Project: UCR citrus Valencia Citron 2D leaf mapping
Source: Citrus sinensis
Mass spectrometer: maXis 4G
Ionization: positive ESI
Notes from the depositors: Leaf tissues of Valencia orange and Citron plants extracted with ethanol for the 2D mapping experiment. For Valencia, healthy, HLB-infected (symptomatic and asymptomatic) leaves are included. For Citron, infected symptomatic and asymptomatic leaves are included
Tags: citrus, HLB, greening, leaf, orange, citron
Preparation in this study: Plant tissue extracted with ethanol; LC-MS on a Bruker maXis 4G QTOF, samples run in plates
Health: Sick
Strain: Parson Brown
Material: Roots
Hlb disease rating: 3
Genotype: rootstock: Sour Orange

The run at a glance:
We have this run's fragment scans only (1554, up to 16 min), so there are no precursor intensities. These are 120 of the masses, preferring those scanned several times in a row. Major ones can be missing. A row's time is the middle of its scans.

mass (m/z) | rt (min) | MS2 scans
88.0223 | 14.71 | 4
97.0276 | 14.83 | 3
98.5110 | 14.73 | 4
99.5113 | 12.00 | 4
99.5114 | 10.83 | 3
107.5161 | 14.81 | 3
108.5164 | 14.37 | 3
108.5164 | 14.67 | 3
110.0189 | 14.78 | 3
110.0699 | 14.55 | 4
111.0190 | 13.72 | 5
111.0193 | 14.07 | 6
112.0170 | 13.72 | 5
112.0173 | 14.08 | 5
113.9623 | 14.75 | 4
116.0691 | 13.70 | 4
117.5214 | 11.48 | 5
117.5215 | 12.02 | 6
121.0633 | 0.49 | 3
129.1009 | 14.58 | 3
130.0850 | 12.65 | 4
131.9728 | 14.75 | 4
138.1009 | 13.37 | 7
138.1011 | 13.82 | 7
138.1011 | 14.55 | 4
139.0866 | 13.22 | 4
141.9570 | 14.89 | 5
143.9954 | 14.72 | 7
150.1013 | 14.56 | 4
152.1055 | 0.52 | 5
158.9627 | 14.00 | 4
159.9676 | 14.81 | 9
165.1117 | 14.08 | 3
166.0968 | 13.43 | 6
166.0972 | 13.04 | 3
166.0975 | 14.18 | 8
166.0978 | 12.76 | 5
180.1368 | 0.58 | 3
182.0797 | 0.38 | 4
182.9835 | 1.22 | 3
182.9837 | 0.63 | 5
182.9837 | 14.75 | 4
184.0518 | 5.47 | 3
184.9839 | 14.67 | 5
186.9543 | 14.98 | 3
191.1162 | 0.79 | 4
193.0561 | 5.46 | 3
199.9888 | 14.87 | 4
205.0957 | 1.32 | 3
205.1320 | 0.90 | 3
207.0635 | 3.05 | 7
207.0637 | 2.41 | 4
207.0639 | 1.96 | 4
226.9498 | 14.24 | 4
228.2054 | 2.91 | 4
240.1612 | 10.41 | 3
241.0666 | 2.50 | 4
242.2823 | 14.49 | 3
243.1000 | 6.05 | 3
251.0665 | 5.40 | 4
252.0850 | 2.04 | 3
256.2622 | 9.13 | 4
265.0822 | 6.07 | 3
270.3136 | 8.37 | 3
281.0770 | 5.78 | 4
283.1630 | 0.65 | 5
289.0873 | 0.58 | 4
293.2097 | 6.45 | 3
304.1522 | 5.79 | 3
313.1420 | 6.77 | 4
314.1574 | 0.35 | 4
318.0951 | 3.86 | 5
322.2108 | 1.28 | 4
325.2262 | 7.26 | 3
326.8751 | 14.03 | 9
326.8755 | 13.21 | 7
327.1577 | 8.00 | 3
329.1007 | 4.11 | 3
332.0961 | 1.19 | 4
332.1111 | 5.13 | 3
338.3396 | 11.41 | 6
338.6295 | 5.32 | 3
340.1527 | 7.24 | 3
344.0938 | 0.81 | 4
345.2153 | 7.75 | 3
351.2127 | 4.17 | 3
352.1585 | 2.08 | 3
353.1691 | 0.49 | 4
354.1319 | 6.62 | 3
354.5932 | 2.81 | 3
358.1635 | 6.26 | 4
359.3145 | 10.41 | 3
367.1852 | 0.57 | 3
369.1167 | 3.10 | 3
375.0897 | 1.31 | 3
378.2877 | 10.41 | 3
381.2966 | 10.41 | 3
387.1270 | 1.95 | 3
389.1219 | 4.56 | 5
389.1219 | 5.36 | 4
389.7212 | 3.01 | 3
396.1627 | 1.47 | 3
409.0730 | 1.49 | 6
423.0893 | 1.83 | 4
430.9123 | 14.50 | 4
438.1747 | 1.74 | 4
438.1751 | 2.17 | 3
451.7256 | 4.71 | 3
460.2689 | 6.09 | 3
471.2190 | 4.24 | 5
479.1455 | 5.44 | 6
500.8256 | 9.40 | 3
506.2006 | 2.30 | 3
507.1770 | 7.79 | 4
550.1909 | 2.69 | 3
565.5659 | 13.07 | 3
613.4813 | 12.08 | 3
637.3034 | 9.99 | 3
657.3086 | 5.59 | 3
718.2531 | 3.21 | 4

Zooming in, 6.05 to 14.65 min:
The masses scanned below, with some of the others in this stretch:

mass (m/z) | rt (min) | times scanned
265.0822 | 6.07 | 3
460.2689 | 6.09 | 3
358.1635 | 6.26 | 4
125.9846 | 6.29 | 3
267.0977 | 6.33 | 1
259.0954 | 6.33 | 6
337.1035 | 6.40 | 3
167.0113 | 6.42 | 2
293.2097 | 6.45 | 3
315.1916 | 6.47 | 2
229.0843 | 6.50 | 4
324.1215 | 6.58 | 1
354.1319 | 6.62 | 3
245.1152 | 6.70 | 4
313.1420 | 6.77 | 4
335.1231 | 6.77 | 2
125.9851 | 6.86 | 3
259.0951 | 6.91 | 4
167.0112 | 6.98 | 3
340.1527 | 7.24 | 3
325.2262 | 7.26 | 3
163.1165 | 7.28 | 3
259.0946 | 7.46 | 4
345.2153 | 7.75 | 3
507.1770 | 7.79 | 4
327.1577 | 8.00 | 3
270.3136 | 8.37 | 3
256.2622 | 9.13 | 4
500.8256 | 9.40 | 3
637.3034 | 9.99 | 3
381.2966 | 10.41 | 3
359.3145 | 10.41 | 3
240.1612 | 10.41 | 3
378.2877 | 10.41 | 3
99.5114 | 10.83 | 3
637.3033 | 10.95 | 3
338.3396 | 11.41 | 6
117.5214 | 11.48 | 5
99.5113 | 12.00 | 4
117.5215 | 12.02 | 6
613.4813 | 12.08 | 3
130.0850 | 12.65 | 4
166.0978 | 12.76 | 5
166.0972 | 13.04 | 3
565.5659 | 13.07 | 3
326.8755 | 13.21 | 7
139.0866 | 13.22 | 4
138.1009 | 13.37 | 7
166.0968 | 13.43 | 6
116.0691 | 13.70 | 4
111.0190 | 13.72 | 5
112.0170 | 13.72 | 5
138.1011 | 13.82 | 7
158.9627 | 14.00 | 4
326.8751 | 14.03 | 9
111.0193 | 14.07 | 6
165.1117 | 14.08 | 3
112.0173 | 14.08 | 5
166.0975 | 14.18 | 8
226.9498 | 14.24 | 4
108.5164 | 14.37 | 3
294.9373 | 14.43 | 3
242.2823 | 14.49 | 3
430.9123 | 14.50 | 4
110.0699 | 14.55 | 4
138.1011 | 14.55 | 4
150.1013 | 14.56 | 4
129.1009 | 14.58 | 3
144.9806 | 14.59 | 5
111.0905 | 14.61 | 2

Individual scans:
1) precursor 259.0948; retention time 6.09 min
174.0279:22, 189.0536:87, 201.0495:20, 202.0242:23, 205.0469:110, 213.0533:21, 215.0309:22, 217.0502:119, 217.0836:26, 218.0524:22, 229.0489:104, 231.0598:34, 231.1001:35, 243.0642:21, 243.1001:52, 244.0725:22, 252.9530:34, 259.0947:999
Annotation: C15H15O4+; most likely C15H14O4 as [M+H]+. No structure assigned.
Peak formulas, by exact mass: 189.0536: C11H9O3+ | 205.0469: C11H9O4+ | 213.0533: C13H9O3+ | 215.0309: C12H7O4+ | 217.0836: C13H13O3+ | 229.0489: C13H9O4+ | 231.1001: C14H15O3+ | 243.0642: C14H11O4+ | 259.0947: C15H15O4+ precursor

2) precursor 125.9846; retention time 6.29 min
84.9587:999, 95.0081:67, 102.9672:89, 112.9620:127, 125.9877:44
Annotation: Likely inorganic or metal-containing ion. This scan alone may not settle the call.

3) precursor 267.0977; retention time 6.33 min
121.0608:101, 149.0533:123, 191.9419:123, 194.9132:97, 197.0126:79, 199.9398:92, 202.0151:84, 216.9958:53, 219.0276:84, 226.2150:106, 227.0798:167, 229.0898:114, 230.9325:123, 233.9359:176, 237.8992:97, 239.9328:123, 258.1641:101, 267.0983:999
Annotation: Composition C15H16NaO3+; not identified further. This ion alone may not settle the call. Some main peaks are unassigned, so the spectrum may be mixed.

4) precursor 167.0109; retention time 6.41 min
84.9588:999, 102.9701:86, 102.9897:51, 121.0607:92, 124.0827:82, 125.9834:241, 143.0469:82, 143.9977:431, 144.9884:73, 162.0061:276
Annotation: Likely inorganic or metal-containing ion.

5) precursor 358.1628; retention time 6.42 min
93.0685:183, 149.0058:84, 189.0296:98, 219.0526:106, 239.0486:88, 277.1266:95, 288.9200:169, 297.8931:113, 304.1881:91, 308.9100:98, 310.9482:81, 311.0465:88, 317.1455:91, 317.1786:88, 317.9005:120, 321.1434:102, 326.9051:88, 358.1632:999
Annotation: Ion formula probably C20H24NO5+. This scan alone may not settle the call.

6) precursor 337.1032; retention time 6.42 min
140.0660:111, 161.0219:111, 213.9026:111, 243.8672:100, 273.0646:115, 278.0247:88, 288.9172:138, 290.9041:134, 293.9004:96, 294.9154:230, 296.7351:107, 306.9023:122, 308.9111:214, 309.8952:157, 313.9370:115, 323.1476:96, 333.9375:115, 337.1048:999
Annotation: Ion formula probably C18H18NaO5+. This ion alone may not settle the call. Some main peaks are unassigned, so the spectrum may be mixed.

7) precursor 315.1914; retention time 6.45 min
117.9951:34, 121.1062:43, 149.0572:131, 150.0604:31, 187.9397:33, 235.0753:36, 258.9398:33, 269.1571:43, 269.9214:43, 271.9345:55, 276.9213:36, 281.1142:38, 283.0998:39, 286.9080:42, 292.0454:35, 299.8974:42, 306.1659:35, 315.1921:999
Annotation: Composition C18H28NaO3+; not identified further. This ion alone may not settle the call.

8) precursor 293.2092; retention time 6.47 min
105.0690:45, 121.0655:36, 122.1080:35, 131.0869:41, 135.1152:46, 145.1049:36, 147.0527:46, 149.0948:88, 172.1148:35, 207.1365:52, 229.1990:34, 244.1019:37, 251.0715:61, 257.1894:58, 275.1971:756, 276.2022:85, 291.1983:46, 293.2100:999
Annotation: Composition C18H29O3+; not identified further. This scan alone may not settle the call.
Peak formulas, by exact mass: 105.0690: C8H9+ | 135.1152: C10H15+ | 149.0948: C10H13O+ | 207.1365: C13H19O2+ | 257.1894: C18H25O+ | 275.1971: C18H27O2+ | 293.2100: C18H29O3+ precursor

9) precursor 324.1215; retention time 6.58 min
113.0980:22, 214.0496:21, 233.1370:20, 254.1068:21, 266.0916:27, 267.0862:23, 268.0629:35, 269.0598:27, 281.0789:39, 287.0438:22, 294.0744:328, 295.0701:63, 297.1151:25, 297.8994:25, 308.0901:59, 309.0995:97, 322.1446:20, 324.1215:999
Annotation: Composition C19H18NO4+; not identified further. This scan alone may not settle the call.
Peak formulas, by exact mass: 214.0496: C12H8NO3+ | 281.0789: C17H13O4+ | 294.0744: C17H12NO4+ | 308.0901: C18H14NO4+ | 324.1215: C19H18NO4+ precursor

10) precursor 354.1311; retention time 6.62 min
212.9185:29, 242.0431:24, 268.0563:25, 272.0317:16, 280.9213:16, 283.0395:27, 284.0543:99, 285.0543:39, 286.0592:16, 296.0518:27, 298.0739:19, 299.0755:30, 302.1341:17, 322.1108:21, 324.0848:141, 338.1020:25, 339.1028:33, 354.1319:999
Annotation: Composition C20H20NO5+; not identified further. This scan alone may not settle the call.
Peak formulas, by exact mass: 242.0431: C13H8NO4+ | 268.0563: C15H10NO4+ | 284.0543: C15H10NO5+ | 296.0518: C16H10NO5+ | 324.0848: C18H14NO5+ | 338.1020: C19H16NO5+ | 354.1319: C20H20NO5+ precursor

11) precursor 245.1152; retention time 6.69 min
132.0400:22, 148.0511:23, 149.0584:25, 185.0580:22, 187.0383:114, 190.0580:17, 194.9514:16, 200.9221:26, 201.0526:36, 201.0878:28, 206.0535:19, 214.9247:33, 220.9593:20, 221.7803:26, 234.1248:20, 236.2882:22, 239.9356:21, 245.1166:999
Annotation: Composition C15H17O3+; not identified further. This scan alone may not settle the call.

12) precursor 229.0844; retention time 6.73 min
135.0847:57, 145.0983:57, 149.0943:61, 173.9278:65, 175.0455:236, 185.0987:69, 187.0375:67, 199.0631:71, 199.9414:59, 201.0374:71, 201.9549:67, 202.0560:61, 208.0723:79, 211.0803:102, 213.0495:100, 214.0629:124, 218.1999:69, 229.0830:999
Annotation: Composition C14H13O3+; not identified further. This scan alone may not settle the call.

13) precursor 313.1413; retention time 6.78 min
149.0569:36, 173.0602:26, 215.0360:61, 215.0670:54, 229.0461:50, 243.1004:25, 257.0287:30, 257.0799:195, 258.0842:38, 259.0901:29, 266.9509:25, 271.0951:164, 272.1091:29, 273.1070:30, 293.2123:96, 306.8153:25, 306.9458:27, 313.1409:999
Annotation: Ion formula probably C19H21O4+.
Peak formulas, by exact mass: 149.0569: C9H9O2+ | 215.0670: C13H11O3+ | 229.0461: C13H9O4+ | 243.1004: C15H15O3+ | 257.0799: C15H13O4+ | 271.0951: C16H15O4+ | 313.1409: C19H21O4+ precursor

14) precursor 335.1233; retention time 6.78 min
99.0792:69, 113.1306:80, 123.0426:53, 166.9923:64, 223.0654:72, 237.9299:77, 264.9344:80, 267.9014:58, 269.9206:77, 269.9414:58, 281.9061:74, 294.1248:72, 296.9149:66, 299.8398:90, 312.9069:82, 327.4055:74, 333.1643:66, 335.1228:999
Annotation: Ion formula probably C19H20NaO4+. This ion alone may not settle the call.

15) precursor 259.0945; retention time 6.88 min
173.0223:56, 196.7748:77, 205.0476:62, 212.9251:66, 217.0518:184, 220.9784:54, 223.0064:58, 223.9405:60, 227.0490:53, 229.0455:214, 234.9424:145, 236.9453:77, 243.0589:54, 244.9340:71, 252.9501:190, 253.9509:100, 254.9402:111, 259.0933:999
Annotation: Composition C15H15O4+; not identified further. This scan alone may not settle the call.

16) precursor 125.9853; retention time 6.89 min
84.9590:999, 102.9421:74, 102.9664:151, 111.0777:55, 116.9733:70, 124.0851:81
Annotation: Reads as calcium adduct ion (CaC3H4NO2+).

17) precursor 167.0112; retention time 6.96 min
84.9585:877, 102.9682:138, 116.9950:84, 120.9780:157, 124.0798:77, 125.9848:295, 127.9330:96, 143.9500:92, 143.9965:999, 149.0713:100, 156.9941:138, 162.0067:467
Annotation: Likely inorganic or metal-containing ion.

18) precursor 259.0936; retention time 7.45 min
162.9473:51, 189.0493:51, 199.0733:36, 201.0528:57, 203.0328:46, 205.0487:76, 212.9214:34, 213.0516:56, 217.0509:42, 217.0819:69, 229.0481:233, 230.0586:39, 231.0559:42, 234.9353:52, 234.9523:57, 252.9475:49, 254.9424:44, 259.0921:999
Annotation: Ion formula probably C13H16NaO4+.

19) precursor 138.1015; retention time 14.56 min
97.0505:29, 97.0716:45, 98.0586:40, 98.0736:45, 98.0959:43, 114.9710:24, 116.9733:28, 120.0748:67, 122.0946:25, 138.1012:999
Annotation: Ion formula probably C7H12N3+. This scan alone may not settle the call.

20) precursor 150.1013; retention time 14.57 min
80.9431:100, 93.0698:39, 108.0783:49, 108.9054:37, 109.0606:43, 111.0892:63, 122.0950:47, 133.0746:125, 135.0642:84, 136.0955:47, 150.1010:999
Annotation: Ion formula probably C8H12N3+. This scan alone may not settle the call.

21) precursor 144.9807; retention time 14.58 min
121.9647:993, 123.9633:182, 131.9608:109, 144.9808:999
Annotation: Likely inorganic or metal-containing ion.

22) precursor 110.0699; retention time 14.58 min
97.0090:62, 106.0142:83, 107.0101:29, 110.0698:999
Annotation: C5H8N3+; most likely C5H7N3 as [M+H]+. No structure assigned.

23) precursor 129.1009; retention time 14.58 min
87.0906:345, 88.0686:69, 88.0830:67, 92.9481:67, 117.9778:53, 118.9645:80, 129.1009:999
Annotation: C6H13N2O+; most likely C6H12N2O as [M+H]+. No structure assigned. This scan alone may not settle the call.
Peak formulas, by exact mass: 87.0906: C4H11N2+ | 129.1009: C6H13N2O+ precursor
Possible structures for C6H12N2O [M+H]+ (probability): 1-Acetylpiperazine, CC(=O)N1CCNCC1, p=11% | none of these, p=89%

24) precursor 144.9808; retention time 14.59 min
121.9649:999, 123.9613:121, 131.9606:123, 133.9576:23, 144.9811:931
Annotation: Likely inorganic or metal-containing ion.

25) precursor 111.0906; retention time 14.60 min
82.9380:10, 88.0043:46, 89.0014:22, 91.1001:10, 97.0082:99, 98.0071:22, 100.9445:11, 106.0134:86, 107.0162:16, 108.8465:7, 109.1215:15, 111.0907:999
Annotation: Ion formula probably C6H11N2+. This scan alone may not settle the call.

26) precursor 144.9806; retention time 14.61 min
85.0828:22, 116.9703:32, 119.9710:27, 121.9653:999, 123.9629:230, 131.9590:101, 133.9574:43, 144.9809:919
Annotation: Likely inorganic or metal-containing ion.

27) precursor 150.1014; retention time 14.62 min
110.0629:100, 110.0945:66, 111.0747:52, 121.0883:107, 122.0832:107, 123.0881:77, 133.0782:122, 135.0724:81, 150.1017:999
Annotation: Ion formula probably C8H12N3+. This scan alone may not settle the call.

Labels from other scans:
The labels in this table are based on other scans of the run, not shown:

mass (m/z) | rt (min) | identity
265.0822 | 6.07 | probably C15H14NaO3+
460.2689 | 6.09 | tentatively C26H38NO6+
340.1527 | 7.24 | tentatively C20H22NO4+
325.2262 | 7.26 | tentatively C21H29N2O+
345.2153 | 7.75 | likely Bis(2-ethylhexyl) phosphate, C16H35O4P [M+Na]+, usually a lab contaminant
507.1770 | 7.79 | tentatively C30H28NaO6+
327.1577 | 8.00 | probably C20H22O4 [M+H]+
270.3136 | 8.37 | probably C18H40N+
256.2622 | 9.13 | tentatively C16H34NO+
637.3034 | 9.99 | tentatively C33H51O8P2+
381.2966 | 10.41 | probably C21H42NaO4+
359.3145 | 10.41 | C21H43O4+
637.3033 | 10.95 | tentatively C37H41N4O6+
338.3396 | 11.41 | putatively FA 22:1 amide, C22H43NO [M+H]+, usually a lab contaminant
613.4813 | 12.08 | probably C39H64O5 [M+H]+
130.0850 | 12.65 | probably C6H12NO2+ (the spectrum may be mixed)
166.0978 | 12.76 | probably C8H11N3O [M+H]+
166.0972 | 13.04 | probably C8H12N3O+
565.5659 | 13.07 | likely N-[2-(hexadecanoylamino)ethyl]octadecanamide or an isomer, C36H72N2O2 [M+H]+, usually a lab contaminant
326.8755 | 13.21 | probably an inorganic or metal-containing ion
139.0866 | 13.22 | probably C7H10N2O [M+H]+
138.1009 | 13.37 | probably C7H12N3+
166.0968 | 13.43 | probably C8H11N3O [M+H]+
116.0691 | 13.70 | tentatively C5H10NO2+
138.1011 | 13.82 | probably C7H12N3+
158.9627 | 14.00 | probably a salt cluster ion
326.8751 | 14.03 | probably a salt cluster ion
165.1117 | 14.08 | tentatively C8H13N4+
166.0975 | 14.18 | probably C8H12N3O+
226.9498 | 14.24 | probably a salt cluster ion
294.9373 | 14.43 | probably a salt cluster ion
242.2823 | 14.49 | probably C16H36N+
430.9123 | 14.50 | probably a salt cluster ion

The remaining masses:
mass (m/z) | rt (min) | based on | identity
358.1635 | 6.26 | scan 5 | tentatively C20H24NO5+
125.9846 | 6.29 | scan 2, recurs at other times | probably an inorganic or metal-containing ion (perhaps background, or a peak's tail)
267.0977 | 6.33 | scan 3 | probably C15H16NaO3+ (the spectrum may be mixed)
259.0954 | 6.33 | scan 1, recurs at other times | probably C15H14O4 [M+H]+ (perhaps background, or a peak's tail)
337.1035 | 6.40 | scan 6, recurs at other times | tentatively C18H18NaO5+ (the spectrum may be mixed) (perhaps background, or a peak's tail)
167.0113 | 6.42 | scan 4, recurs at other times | probably an inorganic or metal-containing ion (perhaps background, or a peak's tail)
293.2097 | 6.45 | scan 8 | probably C18H29O3+
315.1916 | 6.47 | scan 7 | probably C18H28NaO3+
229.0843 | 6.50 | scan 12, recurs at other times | probably C14H13O3+ (perhaps background, or a peak's tail)
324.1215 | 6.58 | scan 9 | probably C19H18NO4+
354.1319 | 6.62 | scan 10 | probably C20H20NO5+
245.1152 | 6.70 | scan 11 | probably C15H17O3+
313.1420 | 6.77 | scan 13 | tentatively C19H21O4+
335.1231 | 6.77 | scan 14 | tentatively C19H20NaO4+
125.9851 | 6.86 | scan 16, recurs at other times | probably a calcium adduct ion (perhaps background, or a peak's tail)
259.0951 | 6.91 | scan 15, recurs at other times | probably C15H15O4+ (perhaps background, or a peak's tail)
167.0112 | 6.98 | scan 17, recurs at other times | probably an inorganic or metal-containing ion (perhaps background, or a peak's tail)
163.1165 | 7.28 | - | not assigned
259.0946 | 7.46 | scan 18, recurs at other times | tentatively C13H16NaO4+ (perhaps background, or a peak's tail)
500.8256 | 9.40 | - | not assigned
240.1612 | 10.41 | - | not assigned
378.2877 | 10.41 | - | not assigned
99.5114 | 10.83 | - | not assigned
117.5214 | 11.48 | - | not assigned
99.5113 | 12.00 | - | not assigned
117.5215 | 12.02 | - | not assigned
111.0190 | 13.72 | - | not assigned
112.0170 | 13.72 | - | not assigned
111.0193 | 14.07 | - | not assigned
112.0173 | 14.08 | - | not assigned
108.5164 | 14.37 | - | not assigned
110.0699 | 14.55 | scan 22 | probably C5H7N3 [M+H]+
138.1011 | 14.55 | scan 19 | tentatively C7H12N3+
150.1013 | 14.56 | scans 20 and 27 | tentatively C8H12N3+
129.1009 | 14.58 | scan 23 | probably C6H12N2O [M+H]+
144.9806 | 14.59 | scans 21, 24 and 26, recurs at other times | probably an inorganic or metal-containing ion (perhaps background, or a peak's tail)
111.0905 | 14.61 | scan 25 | tentatively C6H11N2+